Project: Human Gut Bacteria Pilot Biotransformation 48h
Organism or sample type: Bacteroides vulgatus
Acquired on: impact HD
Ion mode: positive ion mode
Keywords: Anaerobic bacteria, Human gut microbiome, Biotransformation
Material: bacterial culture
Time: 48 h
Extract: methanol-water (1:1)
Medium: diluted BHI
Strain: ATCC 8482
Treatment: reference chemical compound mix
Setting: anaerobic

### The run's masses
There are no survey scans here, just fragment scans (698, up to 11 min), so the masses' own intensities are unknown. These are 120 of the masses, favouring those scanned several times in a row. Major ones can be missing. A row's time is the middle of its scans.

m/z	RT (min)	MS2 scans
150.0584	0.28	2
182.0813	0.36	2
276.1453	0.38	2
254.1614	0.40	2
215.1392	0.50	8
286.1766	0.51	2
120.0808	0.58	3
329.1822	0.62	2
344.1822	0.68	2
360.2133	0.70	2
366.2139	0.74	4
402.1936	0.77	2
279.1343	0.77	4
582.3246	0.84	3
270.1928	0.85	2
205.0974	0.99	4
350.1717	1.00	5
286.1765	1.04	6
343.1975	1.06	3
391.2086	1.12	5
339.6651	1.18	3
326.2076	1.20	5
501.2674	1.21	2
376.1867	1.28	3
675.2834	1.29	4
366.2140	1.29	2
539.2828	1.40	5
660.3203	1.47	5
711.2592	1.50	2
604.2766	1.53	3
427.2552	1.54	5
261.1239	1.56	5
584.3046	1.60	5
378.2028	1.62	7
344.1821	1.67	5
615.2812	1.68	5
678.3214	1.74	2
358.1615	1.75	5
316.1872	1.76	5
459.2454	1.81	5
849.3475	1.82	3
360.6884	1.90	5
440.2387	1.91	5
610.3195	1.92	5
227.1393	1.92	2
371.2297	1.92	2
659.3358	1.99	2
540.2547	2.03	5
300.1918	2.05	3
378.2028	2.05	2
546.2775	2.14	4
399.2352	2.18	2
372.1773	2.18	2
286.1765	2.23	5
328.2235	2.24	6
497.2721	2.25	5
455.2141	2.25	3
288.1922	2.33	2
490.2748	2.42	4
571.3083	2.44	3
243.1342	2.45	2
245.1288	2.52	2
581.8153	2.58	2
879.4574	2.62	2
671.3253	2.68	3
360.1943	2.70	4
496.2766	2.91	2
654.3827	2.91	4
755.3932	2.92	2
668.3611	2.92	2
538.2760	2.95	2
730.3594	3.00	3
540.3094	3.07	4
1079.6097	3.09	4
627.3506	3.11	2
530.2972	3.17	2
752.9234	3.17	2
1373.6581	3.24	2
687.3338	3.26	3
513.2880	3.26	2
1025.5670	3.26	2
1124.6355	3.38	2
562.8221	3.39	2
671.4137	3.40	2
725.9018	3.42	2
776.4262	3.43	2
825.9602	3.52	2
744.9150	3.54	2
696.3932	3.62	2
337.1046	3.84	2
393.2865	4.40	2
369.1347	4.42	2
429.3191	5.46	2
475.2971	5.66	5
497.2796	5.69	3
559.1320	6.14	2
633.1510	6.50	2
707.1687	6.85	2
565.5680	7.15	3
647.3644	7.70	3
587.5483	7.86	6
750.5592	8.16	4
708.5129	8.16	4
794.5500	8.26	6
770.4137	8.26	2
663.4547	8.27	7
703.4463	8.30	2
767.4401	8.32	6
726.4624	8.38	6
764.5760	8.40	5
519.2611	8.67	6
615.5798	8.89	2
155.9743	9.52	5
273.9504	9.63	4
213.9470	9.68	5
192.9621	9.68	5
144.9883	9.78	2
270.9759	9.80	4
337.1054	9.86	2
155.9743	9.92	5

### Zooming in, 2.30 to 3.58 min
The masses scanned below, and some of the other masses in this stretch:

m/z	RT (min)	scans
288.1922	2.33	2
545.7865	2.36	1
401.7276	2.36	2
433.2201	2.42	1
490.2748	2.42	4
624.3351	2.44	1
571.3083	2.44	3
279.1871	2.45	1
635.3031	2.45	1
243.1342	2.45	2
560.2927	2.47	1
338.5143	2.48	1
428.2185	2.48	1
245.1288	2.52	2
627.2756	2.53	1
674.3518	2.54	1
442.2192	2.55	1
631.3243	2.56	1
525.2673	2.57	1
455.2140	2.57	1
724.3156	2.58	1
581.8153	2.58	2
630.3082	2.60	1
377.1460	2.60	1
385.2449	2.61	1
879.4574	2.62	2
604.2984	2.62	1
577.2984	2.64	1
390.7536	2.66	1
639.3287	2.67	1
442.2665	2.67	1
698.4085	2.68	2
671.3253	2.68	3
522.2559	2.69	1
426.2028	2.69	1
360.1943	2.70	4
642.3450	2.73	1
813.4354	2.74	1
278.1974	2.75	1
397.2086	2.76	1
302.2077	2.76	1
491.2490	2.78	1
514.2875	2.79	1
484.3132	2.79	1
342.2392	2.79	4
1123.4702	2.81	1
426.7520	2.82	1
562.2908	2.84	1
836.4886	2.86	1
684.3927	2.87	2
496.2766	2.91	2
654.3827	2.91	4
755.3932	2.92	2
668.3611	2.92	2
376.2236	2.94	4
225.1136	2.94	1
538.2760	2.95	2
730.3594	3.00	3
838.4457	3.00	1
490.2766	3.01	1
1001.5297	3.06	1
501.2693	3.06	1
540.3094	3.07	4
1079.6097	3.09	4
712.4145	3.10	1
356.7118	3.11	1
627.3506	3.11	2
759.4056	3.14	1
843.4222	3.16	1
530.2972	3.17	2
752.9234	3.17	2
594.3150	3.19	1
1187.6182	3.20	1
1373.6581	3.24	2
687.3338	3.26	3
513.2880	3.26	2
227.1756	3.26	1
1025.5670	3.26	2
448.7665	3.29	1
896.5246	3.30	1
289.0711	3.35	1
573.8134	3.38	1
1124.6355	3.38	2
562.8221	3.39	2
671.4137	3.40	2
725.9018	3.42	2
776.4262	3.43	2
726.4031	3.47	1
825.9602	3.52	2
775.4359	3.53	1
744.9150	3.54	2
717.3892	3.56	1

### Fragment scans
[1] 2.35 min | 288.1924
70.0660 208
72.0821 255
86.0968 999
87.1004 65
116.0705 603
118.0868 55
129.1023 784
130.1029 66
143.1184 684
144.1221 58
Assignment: Likely formula C13H25N3O4 ([M+H]+, ion C13H26N3O4+). (p = 0.96).
Chance of each structure for C13H25N3O4 [M+H]+: Gly-Ile-Val, CCC(C)C(NC(=O)CN)C(=O)NC(C(=O)O)C(C)C: 7%; Gly-Val-Ile, CCC(C)C(NC(=O)C(NC(=O)CN)C(C)C)C(=O)O: 6%; not listed: 87%
Annotated peaks: 70.0660: C4H8N+; 86.0968: C5H12N+; 116.0705: C5H10NO2+; 118.0868: C5H12NO2+; 129.1023: C6H13N2O+; 143.1184: C7H15N2O+

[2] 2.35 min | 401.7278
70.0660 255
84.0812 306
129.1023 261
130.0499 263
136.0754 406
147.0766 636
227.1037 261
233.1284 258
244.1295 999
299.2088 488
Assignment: Small ions: 147.0766 C5H11N2O3+, 136.0754 C8H10NO+, 130.0499 C5H8NO3+, 129.1023 C6H13N2O+, 84.0812 C5H10N+. No formula scored well. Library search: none.

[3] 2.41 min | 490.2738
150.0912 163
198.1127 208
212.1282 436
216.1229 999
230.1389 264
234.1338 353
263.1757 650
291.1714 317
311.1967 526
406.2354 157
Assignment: Small ions: 150.0912 C9H12NO+. No formula scored well. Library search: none.

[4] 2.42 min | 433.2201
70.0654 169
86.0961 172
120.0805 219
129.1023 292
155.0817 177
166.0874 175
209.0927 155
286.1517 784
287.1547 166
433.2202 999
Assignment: Ion formula probably C20H29N6O5+. (p = 0.58).
Annotated peaks: 70.0654: C4H8N+; 86.0961: C5H12N+; 120.0805: C8H10N+; 129.1023: C6H13N2O+; 155.0817: C7H11N2O2+; 209.0927: C10H13N2O3+; 286.1517: C11H20N5O4+; 433.2202: C20H29N6O5+ (precursor)

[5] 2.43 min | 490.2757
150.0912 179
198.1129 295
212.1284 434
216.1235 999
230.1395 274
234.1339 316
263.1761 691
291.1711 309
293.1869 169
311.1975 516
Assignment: Ion formula probably C22H40N3O9+. This spectrum alone may not be enough to confirm it. (p = 0.58).
Annotated peaks: 150.0912: C9H12NO+; 198.1129: C10H16NO3+; 212.1284: C11H18NO3+; 216.1235: C10H18NO4+; 230.1395: C11H20NO4+; 234.1339: C10H20NO5+; 263.1761: C15H23N2O2+; 293.1869: C16H25N2O3+; 311.1975: C16H27N2O4+

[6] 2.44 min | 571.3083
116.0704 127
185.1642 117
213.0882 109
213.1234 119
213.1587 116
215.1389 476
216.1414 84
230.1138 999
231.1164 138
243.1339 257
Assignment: Ion formula probably C25H43N6O9+. (p = 0.57).
Chance of each structure for C25H42N6O9 [M+H]+: CCC(C)C(NC(=O)C(N)CCC(=O)O)C(=O)NC(C(=O)N1CCCC1C(=O)NC(CC(N)=O)C(=O)O)C(C)C: 29%; not listed: 71%
Annotated peaks: 116.0704: C5H10NO2+; 185.1642: C10H21N2O+; 213.0882: C10H9N6+; 213.1234: C10H17N2O3+; 215.1389: C10H19N2O3+; 230.1138: C9H16N3O4+; 243.1339: C11H19N2O4+

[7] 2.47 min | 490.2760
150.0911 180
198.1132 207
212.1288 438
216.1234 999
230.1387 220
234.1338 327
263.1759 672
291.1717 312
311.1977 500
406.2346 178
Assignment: Small ions: 150.0911 C9H12NO+. No formula scored well. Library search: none.

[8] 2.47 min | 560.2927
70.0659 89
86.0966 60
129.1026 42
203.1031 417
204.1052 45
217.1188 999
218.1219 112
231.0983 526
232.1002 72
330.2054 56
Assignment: Likely formula C24H41N5O10 ([M+H]+, ion C24H42N5O10+). (p = 0.97). Class: Polypeptides.
Chance of each structure for C24H41N5O10 [M+H]+: CCC(C)C(NC(=O)C(CCC(=O)O)NC(=O)C(N)C(C)O)C(=O)N1CCCC1C(=O)NC(C(=O)O)C(C)O (in silico): 12%; CC(C)CC(NC(=O)C(CCC(=O)O)NC(=O)C(N)C(C)O)C(=O)N1CCCC1C(=O)NC(C(=O)O)C(C)O (in silico): 7%; not listed: 81%
Annotated peaks: 70.0659: C4H8N+; 86.0966: C5H12N+; 129.1026: C6H13N2O+; 203.1031: C8H15N2O4+; 217.1188: C9H17N2O4+; 231.0983: C9H15N2O5+

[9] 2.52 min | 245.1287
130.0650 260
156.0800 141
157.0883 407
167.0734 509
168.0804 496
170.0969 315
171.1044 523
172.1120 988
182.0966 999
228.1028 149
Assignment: Likely formula C14H16N2O2 ([M+H]+, ion C14H17N2O2+). (p = 0.96).
Chance of each structure for C14H16N2O2 [M+H]+: CC1(C)NC(C(=O)O)Cc2c1[nH]c1ccccc21: 36%; CCC1NC(C(=O)O)Cc2c1[nH]c1ccccc21: 18%; not listed: 46%
Annotated peaks: 130.0650: C9H8N+; 156.0800: C11H10N+; 157.0883: C11H11N+•; 167.0734: C12H9N+•; 168.0804: C12H10N+; 170.0969: C12H12N+; 171.1044: C12H13N+•; 172.1120: C12H14N+; 182.0966: C13H12N+; 228.1028: C14H14NO2+

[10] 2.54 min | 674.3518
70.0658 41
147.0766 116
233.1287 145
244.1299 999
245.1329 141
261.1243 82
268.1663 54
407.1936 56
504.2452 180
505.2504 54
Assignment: Likely formula C32H47N7O9 ([M+H]+, ion C32H48N7O9+). (p = 0.97).
Chance of each structure for C32H47N7O9 [M+H]+: CC(N)C(=O)NC(C(=O)N1CCCC1C(=O)NC(Cc1ccc(O)cc1)C(=O)N1CCCC1C(=O)NC(CCC(N)=O)C(=O)O)C(C)C: 51%; not listed: 49%
Annotated peaks: 70.0658: C4H8N+; 147.0766: C5H11N2O3+; 233.1287: C13H17N2O2+; 261.1243: C14H17N2O3+; 268.1663: C13H22N3O3+; 407.1936: C19H27N4O6+; 504.2452: C24H34N5O7+

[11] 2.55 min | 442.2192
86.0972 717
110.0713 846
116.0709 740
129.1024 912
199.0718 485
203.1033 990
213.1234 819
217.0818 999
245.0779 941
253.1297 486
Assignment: Ion formula C20H32N3O8+; adduct and structure open. Another ion of the same compound would help confirm this. (p = 0.94).
Annotated peaks: 86.0972: C5H12N+; 110.0713: C5H8N3+; 116.0709: C5H10NO2+; 129.1024: C6H13N2O+; 199.0718: C8H11N2O4+; 203.1033: C8H15N2O4+; 213.1234: C10H17N2O3+; 217.0818: C8H13N2O5+; 245.0779: C9H13N2O6+

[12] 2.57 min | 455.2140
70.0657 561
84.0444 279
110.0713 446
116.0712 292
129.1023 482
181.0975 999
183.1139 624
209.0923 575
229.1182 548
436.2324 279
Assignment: Ion formula probably C20H31N4O8+. This spectrum alone may not be enough to confirm it. (p = 0.52).
Annotated peaks: 70.0657: C4H8N+; 84.0444: C4H6NO+; 110.0713: C5H8N3+; 116.0712: C5H10NO2+; 129.1023: C6H13N2O+; 181.0975: C9H13N2O2+; 183.1139: C9H15N2O2+; 209.0923: C10H13N2O3+; 229.1182: C10H17N2O4+

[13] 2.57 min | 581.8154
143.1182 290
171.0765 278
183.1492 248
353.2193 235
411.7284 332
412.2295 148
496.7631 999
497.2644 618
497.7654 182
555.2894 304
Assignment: Small ions: 171.0765 C7H11N2O3+, 143.1182 C7H15N2O+. No formula scored well. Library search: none.

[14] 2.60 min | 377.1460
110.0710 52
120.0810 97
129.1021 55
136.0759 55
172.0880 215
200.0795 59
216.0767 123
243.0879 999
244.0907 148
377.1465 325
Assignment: [M+H]+ of C17H20N4O6. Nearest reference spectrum Riboflavin, Cc1cc2nc3c(=O)[nH]c(=O)nc-3n(CC(O)C(O)C(O)CO)c2cc1C; the fit is partial, so an isomer is as likely. Belongs to Organoheterocyclic compounds > Pteridines and derivatives.
Annotated peaks: 172.0880: C12H12O+•; 216.0767: C11H10N3O2+; 243.0879: C12H11N4O2+; 377.1465: C17H21N4O6+ (precursor)

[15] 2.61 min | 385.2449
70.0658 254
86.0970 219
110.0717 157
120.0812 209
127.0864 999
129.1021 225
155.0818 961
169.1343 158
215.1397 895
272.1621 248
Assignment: Likely formula C18H32N4O5 ([M+H]+, ion C18H33N4O5+). (p = 0.95). Class: Polypeptides.
Chance of each structure for C18H32N4O5 [M+H]+: CC(C)CC(N)C(=O)NCC(=O)N1CCCC1C(=O)NC(C(=O)O)C(C)C (in silico): 9%; CCC(C)C(N)C(=O)NCC(=O)N1CCCC1C(=O)NC(C(=O)O)C(C)C (in silico): 6%; not listed: 85%
Annotated peaks: 70.0658: C4H8N+; 86.0970: C5H12N+; 110.0717: C5H8N3+; 120.0812: C8H10N+; 127.0864: C6H11N2O+; 129.1021: C6H13N2O+; 155.0818: C7H11N2O2+; 169.1343: C9H17N2O+; 215.1397: C10H19N2O3+

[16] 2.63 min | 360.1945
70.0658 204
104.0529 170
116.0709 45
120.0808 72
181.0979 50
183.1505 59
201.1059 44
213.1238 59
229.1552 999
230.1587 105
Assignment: Likely formula C16H29N3O4S ([M+H]+, ion C16H30N3O4S+). (p = 0.92).
Chance of each structure for C16H29N3O4S [M+H]+: Met-Pro-Ile, CCC(C)C(NC(=O)C1CCCN1C(=O)C(N)CCSC)C(=O)O: 26%; Met-Pro-Leu, CSCCC(N)C(=O)N1CCCC1C(=O)NC(CC(C)C)C(=O)O: 21%; not listed: 53%
Annotated peaks: 70.0658: C4H8N+; 104.0529: C4H10NS+; 116.0709: C5H10NO2+; 120.0808: C8H10N+; 181.0979: C9H13N2O2+; 201.1059: C9H17N2OS+; 213.1238: C10H17N2O3+; 229.1552: C11H21N2O3+

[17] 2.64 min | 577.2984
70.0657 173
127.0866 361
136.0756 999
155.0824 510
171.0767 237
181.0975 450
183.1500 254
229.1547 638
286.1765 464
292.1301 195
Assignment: Likely formula C27H40N6O8 ([M+H]+, ion C27H41N6O8+). (p = 0.92). Class: Polypeptides.
Annotated peaks: 70.0657: C4H8N+; 127.0866: C6H11N2O+; 136.0756: C8H10NO+; 155.0824: C7H11N2O2+; 171.0767: C7H11N2O3+; 181.0975: C9H13N2O2+; 183.1500: C10H19N2O+; 229.1547: C11H21N2O3+; 286.1765: C13H24N3O4+; 292.1301: C14H18N3O4+

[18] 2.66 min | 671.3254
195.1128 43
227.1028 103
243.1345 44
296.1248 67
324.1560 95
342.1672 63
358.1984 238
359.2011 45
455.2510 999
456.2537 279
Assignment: Likely formula C29H46N6O12 ([M+H]+, ion C29H47N6O12+). (p = 0.92). Class: Polypeptides. A better scan would help confirm this.
Annotated peaks: 195.1128: C10H15N2O2+; 227.1028: C10H15N2O4+; 296.1248: C13H18N3O5+; 324.1560: C15H22N3O5+; 455.2510: C21H35N4O7+

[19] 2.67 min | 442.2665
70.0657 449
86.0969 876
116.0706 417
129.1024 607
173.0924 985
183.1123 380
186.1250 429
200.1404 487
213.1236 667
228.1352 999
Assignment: Ion formula probably C20H36N5O6+. (p = 0.54).
Annotated peaks: 70.0657: C4H8N+; 86.0969: C5H12N+; 116.0706: C5H10NO2+; 129.1024: C6H13N2O+; 173.0924: C7H13N2O3+; 183.1123: C9H15N2O2+; 213.1236: C10H17N2O3+; 228.1352: C10H18N3O3+

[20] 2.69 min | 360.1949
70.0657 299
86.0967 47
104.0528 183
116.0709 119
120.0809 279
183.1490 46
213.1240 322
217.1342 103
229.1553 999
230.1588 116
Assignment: Likely formula C16H29N3O4S ([M+H]+, ion C16H30N3O4S+). (p = 0.72).
Annotated peaks: 70.0657: C4H8N+; 86.0967: C5H12N+; 104.0528: C4H10NS+; 116.0709: C5H10NO2+; 120.0809: C8H10N+; 183.1490: C10H19N2O+; 213.1240: C10H17N2O3+; 217.1342: C13H17N2O+; 229.1553: C11H21N2O3+

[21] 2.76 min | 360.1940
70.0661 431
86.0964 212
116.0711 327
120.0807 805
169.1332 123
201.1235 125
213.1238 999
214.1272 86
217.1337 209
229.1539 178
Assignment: Likely Phe-Pro-Pro, NC(Cc1ccccc1)C(=O)N1CCCC1C(=O)N1CCCC1C(=O)O or a close isomer (C19H25N3O4, [M+H]+). (p = 0.71). Class: Polypeptides.
Annotated peaks: 70.0661: C4H8N+; 86.0964: C5H12N+; 116.0711: C5H10NO2+; 120.0807: C8H10N+; 169.1332: C9H17N2O+; 201.1235: C9H17N2O3+; 213.1238: C10H17N2O3+; 217.1337: C13H17N2O+; 229.1539: C11H21N2O3+

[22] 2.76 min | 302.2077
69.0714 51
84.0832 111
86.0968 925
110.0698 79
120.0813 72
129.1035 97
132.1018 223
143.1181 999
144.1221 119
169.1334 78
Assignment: Likely formula C14H27N3O4 ([M+H]+, ion C14H28N3O4+). (p = 0.97).
Annotated peaks: 86.0968: C5H12N+; 120.0813: C8H10N+; 132.1018: C6H14NO2+; 143.1181: C7H15N2O+; 169.1334: C9H17N2O+

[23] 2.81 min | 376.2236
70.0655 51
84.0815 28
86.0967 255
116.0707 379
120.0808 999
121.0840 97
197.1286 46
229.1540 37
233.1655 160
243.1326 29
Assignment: Tentatively Leu-Phe-Pro, CC(C)CC(N)C(=O)NC(Cc1ccccc1)C(=O)N1CCCC1C(=O)O or a related isomer (C20H29N3O4, [M+H]+). (p = 0.52).
Chance of each structure for C20H29N3O4 [M+H]+: Leu-Phe-Pro, CC(C)CC(N)C(=O)NC(Cc1ccccc1)C(=O)N1CCCC1C(=O)O: 25%; Ile-Phe-Pro, CCC(C)C(N)C(=O)NC(Cc1ccccc1)C(=O)N1CCCC1C(=O)O: 9%; Phe-Leu-Pro, CC(C)CC(NC(=O)C(N)Cc1ccccc1)C(=O)N1CCCC1C(=O)O: 4%; Phe-Ile-Pro, CCC(C)C(NC(=O)C(N)Cc1ccccc1)C(=O)N1CCCC1C(=O)O: 4%; not listed: 58%
Annotated peaks: 70.0655: C4H8N+; 86.0967: C5H12N+; 116.0707: C5H10NO2+; 120.0808: C8H10N+; 197.1286: C10H17N2O2+; 233.1655: C14H21N2O+

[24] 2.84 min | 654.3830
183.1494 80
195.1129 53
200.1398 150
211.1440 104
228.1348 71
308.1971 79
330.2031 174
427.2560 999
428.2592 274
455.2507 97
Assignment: Tentatively CCC(C)C(NC(=O)C(N)CC(N)=O)C(=O)N1CCCC1C(=O)N1CCCC1C(=O)NC(CC(C)C)C(=O)NC(C(=O)O)C(C)O or a related isomer (C30H51N7O9, [M+H]+). (p = 0.52). Class: Polypeptides.
Chance of each structure for C30H51N7O9 [M+H]+: CCC(C)C(NC(=O)C(N)CC(N)=O)C(=O)N1CCCC1C(=O)N1CCCC1C(=O)NC(CC(C)C)C(=O)NC(C(=O)O)C(C)O: 37%; CC(C)CC(NC(=O)C1CCCN1C(=O)C1CCCN1C(=O)C(CC(C)C)NC(=O)C(N)CC(N)=O)C(=O)NC(C(=O)O)C(C)O: 6%; not listed: 57%
Annotated peaks: 183.1494: C10H19N2O+; 195.1129: C10H15N2O2+; 200.1398: C9H18N3O2+; 211.1440: C11H19N2O2+; 228.1348: C10H18N3O3+; 308.1971: C16H26N3O3+; 427.2560: C20H35N4O6+; 455.2507: C21H35N4O7+

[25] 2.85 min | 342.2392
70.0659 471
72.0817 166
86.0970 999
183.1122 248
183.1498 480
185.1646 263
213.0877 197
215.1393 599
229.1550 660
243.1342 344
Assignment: Likely diprotin A, CCC(C)C(N)C(=O)N1CCCC1C(=O)NC(C(=O)O)C(C)CC or a close isomer (C17H31N3O4, [M+H]+). (p = 0.85).
Annotated peaks: 70.0659: C4H8N+; 72.0817: C4H10N+; 86.0970: C5H12N+; 183.1122: C9H15N2O2+; 183.1498: C10H19N2O+; 185.1646: C10H21N2O+; 213.0877: C9H13N2O4+; 215.1393: C10H19N2O3+; 229.1550: C11H21N2O3+; 243.1342: C11H19N2O4+

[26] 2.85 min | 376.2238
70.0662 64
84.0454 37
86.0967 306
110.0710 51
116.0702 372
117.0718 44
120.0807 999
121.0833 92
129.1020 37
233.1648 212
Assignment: Tentatively Leu-Phe-Pro, CC(C)CC(N)C(=O)NC(Cc1ccccc1)C(=O)N1CCCC1C(=O)O or a related isomer (C20H29N3O4, [M+H]+). (p = 0.52).
Chance of each structure for C20H29N3O4 [M+H]+: Leu-Phe-Pro, CC(C)CC(N)C(=O)NC(Cc1ccccc1)C(=O)N1CCCC1C(=O)O: 25%; Ile-Phe-Pro, CCC(C)C(N)C(=O)NC(Cc1ccccc1)C(=O)N1CCCC1C(=O)O: 9%; Phe-Leu-Pro, CC(C)CC(NC(=O)C(N)Cc1ccccc1)C(=O)N1CCCC1C(=O)O: 4%; Phe-Ile-Pro, CCC(C)C(NC(=O)C(N)Cc1ccccc1)C(=O)N1CCCC1C(=O)O: 4%; not listed: 58%
Annotated peaks: 86.0967: C5H12N+; 110.0710: C5H8N3+; 116.0702: C5H10NO2+; 120.0807: C8H10N+; 233.1648: C14H21N2O+

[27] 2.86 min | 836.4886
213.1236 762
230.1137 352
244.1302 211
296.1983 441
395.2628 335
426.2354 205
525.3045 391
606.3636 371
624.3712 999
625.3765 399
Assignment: No formula scored well. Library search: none.

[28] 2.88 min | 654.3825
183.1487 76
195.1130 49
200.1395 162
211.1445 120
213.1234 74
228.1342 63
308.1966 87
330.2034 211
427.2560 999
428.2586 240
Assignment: Tentatively CCC(C)C(NC(=O)C(N)CC(N)=O)C(=O)N1CCCC1C(=O)N1CCCC1C(=O)NC(CC(C)C)C(=O)NC(C(=O)O)C(C)O or a related isomer (C30H51N7O9, [M+H]+). (p = 0.52). Class: Polypeptides.
Chance of each structure for C30H51N7O9 [M+H]+: CCC(C)C(NC(=O)C(N)CC(N)=O)C(=O)N1CCCC1C(=O)N1CCCC1C(=O)NC(CC(C)C)C(=O)NC(C(=O)O)C(C)O: 37%; CC(C)CC(NC(=O)C1CCCN1C(=O)C1CCCN1C(=O)C(CC(C)C)NC(=O)C(N)CC(N)=O)C(=O)NC(C(=O)O)C(C)O: 6%; not listed: 57%
Annotated peaks: 183.1487: C10H19N2O+; 195.1130: C10H15N2O2+; 200.1395: C9H18N3O2+; 211.1445: C11H19N2O2+; 213.1234: C10H17N2O3+; 228.1342: C10H18N3O3+; 308.1966: C16H26N3O3+; 427.2560: C20H35N4O6+

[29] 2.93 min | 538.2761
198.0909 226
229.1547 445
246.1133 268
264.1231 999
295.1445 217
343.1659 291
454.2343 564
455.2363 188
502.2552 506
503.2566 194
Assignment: Ion formula probably C26H40N3O9+. (p = 0.57).
Chance of each structure for C26H39N3O9 [M+H]+: CC(C)CC(NC(=O)C1CCCN1C(=O)C(Cc1ccccc1)NCC(=O)C(O)C(O)C(O)CO)C(=O)O (in silico): 6%; CCC(C)C(NC(=O)C1CCCN1C(=O)C(Cc1ccccc1)NCC(=O)C(O)C(O)C(O)CO)C(=O)O (in silico): 6%; not listed: 88%
Annotated peaks: 198.0909: C13H12NO+; 229.1547: C11H21N2O3+; 246.1133: C14H16NO3+; 264.1231: C14H18NO4+; 295.1445: C18H19N2O2+; 343.1659: C19H23N2O4+; 454.2343: C25H32N3O5+; 502.2552: C26H36N3O7+

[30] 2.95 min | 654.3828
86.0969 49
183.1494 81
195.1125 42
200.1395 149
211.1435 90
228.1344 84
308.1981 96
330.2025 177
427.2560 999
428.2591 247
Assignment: Tentatively CCC(C)C(NC(=O)C(N)CC(N)=O)C(=O)N1CCCC1C(=O)N1CCCC1C(=O)NC(CC(C)C)C(=O)NC(C(=O)O)C(C)O or a related isomer (C30H51N7O9, [M+H]+). (p = 0.52). Class: Polypeptides.
Chance of each structure for C30H51N7O9 [M+H]+: CCC(C)C(NC(=O)C(N)CC(N)=O)C(=O)N1CCCC1C(=O)N1CCCC1C(=O)NC(CC(C)C)C(=O)NC(C(=O)O)C(C)O: 37%; CC(C)CC(NC(=O)C1CCCN1C(=O)C1CCCN1C(=O)C(CC(C)C)NC(=O)C(N)CC(N)=O)C(=O)NC(C(=O)O)C(C)O: 6%; not listed: 57%
Annotated peaks: 86.0969: C5H12N+; 183.1494: C10H19N2O+; 195.1125: C10H15N2O2+; 200.1395: C9H18N3O2+; 211.1435: C11H19N2O2+; 228.1344: C10H18N3O3+; 330.2025: C15H28N3O5+; 427.2560: C20H35N4O6+

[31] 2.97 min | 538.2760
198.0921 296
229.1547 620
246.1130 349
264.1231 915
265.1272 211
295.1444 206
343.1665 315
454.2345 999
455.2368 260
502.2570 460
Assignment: Ion formula probably C26H40N3O9+. (p = 0.57).
Chance of each structure for C26H39N3O9 [M+H]+: CC(C)CC(NC(=O)C1CCCN1C(=O)C(Cc1ccccc1)NCC(=O)C(O)C(O)C(O)CO)C(=O)O (in silico): 6%; CCC(C)C(NC(=O)C1CCCN1C(=O)C(Cc1ccccc1)NCC(=O)C(O)C(O)C(O)CO)C(=O)O (in silico): 6%; not listed: 88%
Annotated peaks: 198.0921: C13H12NO+; 229.1547: C11H21N2O3+; 246.1130: C14H16NO3+; 264.1231: C14H18NO4+; 295.1444: C18H19N2O2+; 343.1665: C19H23N2O4+; 454.2345: C25H32N3O5+

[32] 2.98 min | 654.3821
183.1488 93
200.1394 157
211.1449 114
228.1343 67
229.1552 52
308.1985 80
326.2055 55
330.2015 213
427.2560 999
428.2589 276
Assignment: Tentatively CCC(C)C(NC(=O)C(N)CC(N)=O)C(=O)N1CCCC1C(=O)N1CCCC1C(=O)NC(CC(C)C)C(=O)NC(C(=O)O)C(C)O or a related isomer (C30H51N7O9, [M+H]+). (p = 0.52). Class: Polypeptides.
Chance of each structure for C30H51N7O9 [M+H]+: CCC(C)C(NC(=O)C(N)CC(N)=O)C(=O)N1CCCC1C(=O)N1CCCC1C(=O)NC(CC(C)C)C(=O)NC(C(=O)O)C(C)O: 37%; CC(C)CC(NC(=O)C1CCCN1C(=O)C1CCCN1C(=O)C(CC(C)C)NC(=O)C(N)CC(N)=O)C(=O)NC(C(=O)O)C(C)O: 6%; not listed: 57%
Annotated peaks: 183.1488: C10H19N2O+; 200.1394: C9H18N3O2+; 211.1449: C11H19N2O2+; 228.1343: C10H18N3O3+; 229.1552: C11H21N2O3+; 427.2560: C20H35N4O6+

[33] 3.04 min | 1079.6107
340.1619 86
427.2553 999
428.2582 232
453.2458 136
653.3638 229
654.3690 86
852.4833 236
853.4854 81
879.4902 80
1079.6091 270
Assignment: Likely formula C49H82N12O15 ([M+H]+, ion C49H83N12O15+). (p = 0.90). Class: Polypeptides. A better scan would help confirm this.
Chance of each structure for C49H82N12O15 [M+H]+: CCC(C)C(NC(=O)C(N)CC(N)=O)C(=O)N1CCCC1C(=O)N1CCCC1C(=O)NC(CC(C)C)C(=O)NC(C(=O)NC(CCC(N)=O)C(=O)NC(C(=O)N1CCCC1C(=O)NC(C(=O)O)C(C)C)C(C)O)C(C)O: 28%; not listed: 72%
Annotated peaks: 340.1619: C14H22N5O5+; 879.4902: C35H67N12O14+; 1079.6091: C49H83N12O15+ (precursor)

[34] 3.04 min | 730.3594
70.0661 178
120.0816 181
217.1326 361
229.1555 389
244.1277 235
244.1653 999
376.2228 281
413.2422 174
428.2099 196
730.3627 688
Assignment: Likely formula C35H51N7O8S ([M+H]+, ion C35H52N7O8S+). A better scan would help confirm this. (p = 0.89).
Chance of each structure for C35H51N7O8S [M+H]+: CSCCC(NC(=O)C1CCC(=O)N1)C(=O)N1CCCC1C(=O)NC(Cc1ccccc1)C(=O)N1CCCC1C(=O)NC(CCCCN)C(=O)O (in silico): 19%; not listed: 81%
Annotated peaks: 70.0661: C4H8N+; 120.0816: C8H10N+; 217.1326: C11H15N5+•; 229.1555: C11H21N2O3+; 244.1653: C11H22N3O3+; 376.2228: C20H30N3O4+; 428.2099: C21H34NO6S+; 730.3627: C35H52N7O8S+ (precursor)

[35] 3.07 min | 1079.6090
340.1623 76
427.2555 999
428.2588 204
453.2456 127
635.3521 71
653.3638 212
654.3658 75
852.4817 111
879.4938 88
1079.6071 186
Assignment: Likely formula C49H82N12O15 ([M+H]+, ion C49H83N12O15+). (p = 0.90). Class: Polypeptides. A better scan would help confirm this.
Chance of each structure for C49H82N12O15 [M+H]+: CCC(C)C(NC(=O)C(N)CC(N)=O)C(=O)N1CCCC1C(=O)N1CCCC1C(=O)NC(CC(C)C)C(=O)NC(C(=O)NC(CCC(N)=O)C(=O)NC(C(=O)N1CCCC1C(=O)NC(C(=O)O)C(C)C)C(C)O)C(C)O: 28%; not listed: 72%
Annotated peaks: 852.4817: C39H66N9O12+; 1079.6071: C49H83N12O15+ (precursor)

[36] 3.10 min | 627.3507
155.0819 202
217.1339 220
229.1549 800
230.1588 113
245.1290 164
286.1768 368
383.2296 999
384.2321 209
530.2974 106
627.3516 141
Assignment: Likely Isoleucine, L-prolyl-phenylalanyl-prolylglycyl-prolyl-, CCC(C)C(NC(=O)C1CCCN1C(=O)CNC(=O)C1CCCN1C(=O)C(Cc1ccccc1)NC(=O)C1CCCN1)C(=O)O or a close isomer (C32H46N6O7, [M+H]+). (p = 0.71). Class: Polypeptides.
Annotated peaks: 155.0819: C7H11N2O2+; 217.1339: C13H17N2O+; 229.1549: C11H21N2O3+; 245.1290: C14H17N2O2+; 286.1768: C13H24N3O4+; 383.2296: C18H31N4O5+; 530.2974: C27H40N5O6+; 627.3516: C32H47N6O7+ (precursor)

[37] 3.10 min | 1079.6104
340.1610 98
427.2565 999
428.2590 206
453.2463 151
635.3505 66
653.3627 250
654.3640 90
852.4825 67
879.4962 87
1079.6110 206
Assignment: Likely formula C49H82N12O15 ([M+H]+, ion C49H83N12O15+). (p = 0.90). Class: Polypeptides. A better scan would help confirm this.
Chance of each structure for C49H82N12O15 [M+H]+: CCC(C)C(NC(=O)C(N)CC(N)=O)C(=O)N1CCCC1C(=O)N1CCCC1C(=O)NC(CC(C)C)C(=O)NC(C(=O)NC(CCC(N)=O)C(=O)NC(C(=O)N1CCCC1C(=O)NC(C(=O)O)C(C)C)C(C)O)C(C)O: 28%; not listed: 72%
Annotated peaks: 852.4825: C39H66N9O12+; 1079.6110: C49H83N12O15+ (precursor)

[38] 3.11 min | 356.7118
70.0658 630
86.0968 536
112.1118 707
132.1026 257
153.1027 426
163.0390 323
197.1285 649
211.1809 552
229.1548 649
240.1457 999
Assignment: Small ions: 153.1027 C8H13N2O+, 112.1118 C7H14N+, 86.0968 C5H12N+. No formula scored well. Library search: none.

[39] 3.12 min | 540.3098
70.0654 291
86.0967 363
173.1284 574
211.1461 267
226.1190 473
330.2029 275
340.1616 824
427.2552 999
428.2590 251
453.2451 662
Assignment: Small ions: 173.1284 C8H17N2O2+, 86.0967 C5H12N+, 70.0654 C4H8N+. No formula scored well. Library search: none.

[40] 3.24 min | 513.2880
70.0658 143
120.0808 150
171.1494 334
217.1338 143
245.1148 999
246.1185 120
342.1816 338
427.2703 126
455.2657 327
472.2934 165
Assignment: Small ions: 171.1494 C9H19N2O+, 120.0808 C8H10N+. No formula scored well. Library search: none.

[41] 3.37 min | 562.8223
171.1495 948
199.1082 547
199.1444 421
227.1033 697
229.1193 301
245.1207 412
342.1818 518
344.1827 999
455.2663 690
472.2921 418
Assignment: Small ions: 171.1495 C9H19N2O+. No formula scored well. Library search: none.

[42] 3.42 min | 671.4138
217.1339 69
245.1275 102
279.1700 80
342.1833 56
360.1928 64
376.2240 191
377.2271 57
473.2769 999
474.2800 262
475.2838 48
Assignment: Tentatively CC(C)CC(NC(=O)C(Cc1ccccc1)NC(=O)C1CCCN1C(=O)C1CCCN1C(=O)C(NC(=O)C(N)C(C)C)C(C)C)C(=O)O or a related isomer (C35H54N6O7, [M+H]+). (p = 0.58). Class: Polypeptides.
Annotated peaks: 217.1339: C13H17N2O+; 245.1275: C12H15N5O+•; 279.1700: C15H23N2O3+; 360.1928: C19H26N3O4+; 376.2240: C20H30N3O4+; 473.2769: C25H37N4O5+

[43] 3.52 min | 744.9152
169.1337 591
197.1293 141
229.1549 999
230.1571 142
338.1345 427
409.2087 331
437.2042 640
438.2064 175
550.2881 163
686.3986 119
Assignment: Small ions: 169.1337 C9H17N2O+. No formula scored well. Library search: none.

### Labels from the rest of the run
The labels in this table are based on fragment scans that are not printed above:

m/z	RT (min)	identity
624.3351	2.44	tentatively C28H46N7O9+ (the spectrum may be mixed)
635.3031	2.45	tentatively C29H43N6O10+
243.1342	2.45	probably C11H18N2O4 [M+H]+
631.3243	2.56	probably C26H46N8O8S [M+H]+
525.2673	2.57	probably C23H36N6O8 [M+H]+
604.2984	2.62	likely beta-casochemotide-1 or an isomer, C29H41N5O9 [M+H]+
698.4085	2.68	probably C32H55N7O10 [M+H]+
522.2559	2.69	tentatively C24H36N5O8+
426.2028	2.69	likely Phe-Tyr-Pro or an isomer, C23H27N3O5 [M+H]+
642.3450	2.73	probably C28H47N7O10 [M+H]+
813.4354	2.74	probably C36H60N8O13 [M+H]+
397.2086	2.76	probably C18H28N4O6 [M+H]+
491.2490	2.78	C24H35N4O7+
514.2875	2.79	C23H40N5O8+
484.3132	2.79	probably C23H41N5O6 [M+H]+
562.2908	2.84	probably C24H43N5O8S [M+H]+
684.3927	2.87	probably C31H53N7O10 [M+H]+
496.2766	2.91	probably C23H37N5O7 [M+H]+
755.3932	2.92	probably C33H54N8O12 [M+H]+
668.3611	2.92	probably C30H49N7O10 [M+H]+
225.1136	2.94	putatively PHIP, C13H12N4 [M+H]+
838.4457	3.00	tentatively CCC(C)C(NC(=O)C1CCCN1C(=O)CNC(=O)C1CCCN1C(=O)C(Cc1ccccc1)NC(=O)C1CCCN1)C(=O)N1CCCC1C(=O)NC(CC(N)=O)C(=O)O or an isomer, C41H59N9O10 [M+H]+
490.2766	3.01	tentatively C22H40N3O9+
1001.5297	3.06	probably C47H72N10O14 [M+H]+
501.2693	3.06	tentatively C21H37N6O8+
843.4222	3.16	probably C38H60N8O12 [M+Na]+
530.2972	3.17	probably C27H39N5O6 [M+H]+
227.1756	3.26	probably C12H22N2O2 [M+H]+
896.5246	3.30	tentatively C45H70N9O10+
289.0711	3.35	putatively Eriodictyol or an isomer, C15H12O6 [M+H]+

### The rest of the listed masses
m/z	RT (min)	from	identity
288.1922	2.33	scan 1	probably C13H25N3O4 [M+H]+
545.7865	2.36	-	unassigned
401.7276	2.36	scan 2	unassigned
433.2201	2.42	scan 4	tentatively C20H29N6O5+
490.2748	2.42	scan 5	tentatively C22H40N3O9+
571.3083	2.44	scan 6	tentatively C25H43N6O9+
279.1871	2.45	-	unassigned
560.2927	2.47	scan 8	probably C24H41N5O10 [M+H]+
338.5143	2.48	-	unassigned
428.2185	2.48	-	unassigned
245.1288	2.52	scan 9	probably C14H16N2O2 [M+H]+
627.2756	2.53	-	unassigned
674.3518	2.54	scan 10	probably C32H47N7O9 [M+H]+
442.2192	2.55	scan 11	probably C20H32N3O8+
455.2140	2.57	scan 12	tentatively C20H31N4O8+
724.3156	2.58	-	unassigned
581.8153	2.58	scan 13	unassigned
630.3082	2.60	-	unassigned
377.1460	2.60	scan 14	tentatively Riboflavin or an isomer, C17H20N4O6 [M+H]+
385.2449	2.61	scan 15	probably C18H32N4O5 [M+H]+
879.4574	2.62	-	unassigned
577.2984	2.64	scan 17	probably C27H40N6O8 [M+H]+
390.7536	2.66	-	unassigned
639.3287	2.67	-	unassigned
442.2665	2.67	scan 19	tentatively C20H36N5O6+
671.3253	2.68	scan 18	probably C29H46N6O12 [M+H]+
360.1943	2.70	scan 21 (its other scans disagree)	likely Phe-Pro-Pro or an isomer, C19H25N3O4 [M+H]+
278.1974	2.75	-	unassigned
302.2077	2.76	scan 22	probably C14H27N3O4 [M+H]+
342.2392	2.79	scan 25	likely diprotin A or an isomer, C17H31N3O4 [M+H]+
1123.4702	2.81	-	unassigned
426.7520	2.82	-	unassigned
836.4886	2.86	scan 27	unassigned
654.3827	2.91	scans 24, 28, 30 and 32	tentatively CCC(C)C(NC(=O)C(N)CC(N)=O)C(=O)N1CCCC1C(=O)N1CCCC1C(=O)NC(CC(C)C)C(=O)NC(C(=O)O)C(C)O or an isomer, C30H51N7O9 [M+H]+
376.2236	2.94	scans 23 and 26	tentatively Leu-Phe-Pro or an isomer, C20H29N3O4 [M+H]+
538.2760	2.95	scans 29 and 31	tentatively C26H40N3O9+
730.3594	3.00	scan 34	probably C35H51N7O8S [M+H]+
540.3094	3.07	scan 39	unassigned
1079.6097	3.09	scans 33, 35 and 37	probably C49H82N12O15 [M+H]+
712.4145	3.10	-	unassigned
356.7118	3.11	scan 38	unassigned
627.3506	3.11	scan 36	likely Isoleucine, L-prolyl-phenylalanyl-prolylglycyl-prolyl- or an isomer, C32H46N6O7 [M+H]+
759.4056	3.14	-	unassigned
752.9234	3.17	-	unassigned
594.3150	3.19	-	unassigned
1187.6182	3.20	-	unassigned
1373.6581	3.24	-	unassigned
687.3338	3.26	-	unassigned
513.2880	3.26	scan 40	unassigned
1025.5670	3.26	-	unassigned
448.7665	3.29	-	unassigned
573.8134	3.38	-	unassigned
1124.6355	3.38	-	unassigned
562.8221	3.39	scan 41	unassigned
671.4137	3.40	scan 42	tentatively CC(C)CC(NC(=O)C(Cc1ccccc1)NC(=O)C1CCCN1C(=O)C1CCCN1C(=O)C(NC(=O)C(N)C(C)C)C(C)C)C(=O)O or an isomer, C35H54N6O7 [M+H]+
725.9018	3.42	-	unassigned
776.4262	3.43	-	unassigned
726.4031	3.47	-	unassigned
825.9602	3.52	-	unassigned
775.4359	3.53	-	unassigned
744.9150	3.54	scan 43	unassigned
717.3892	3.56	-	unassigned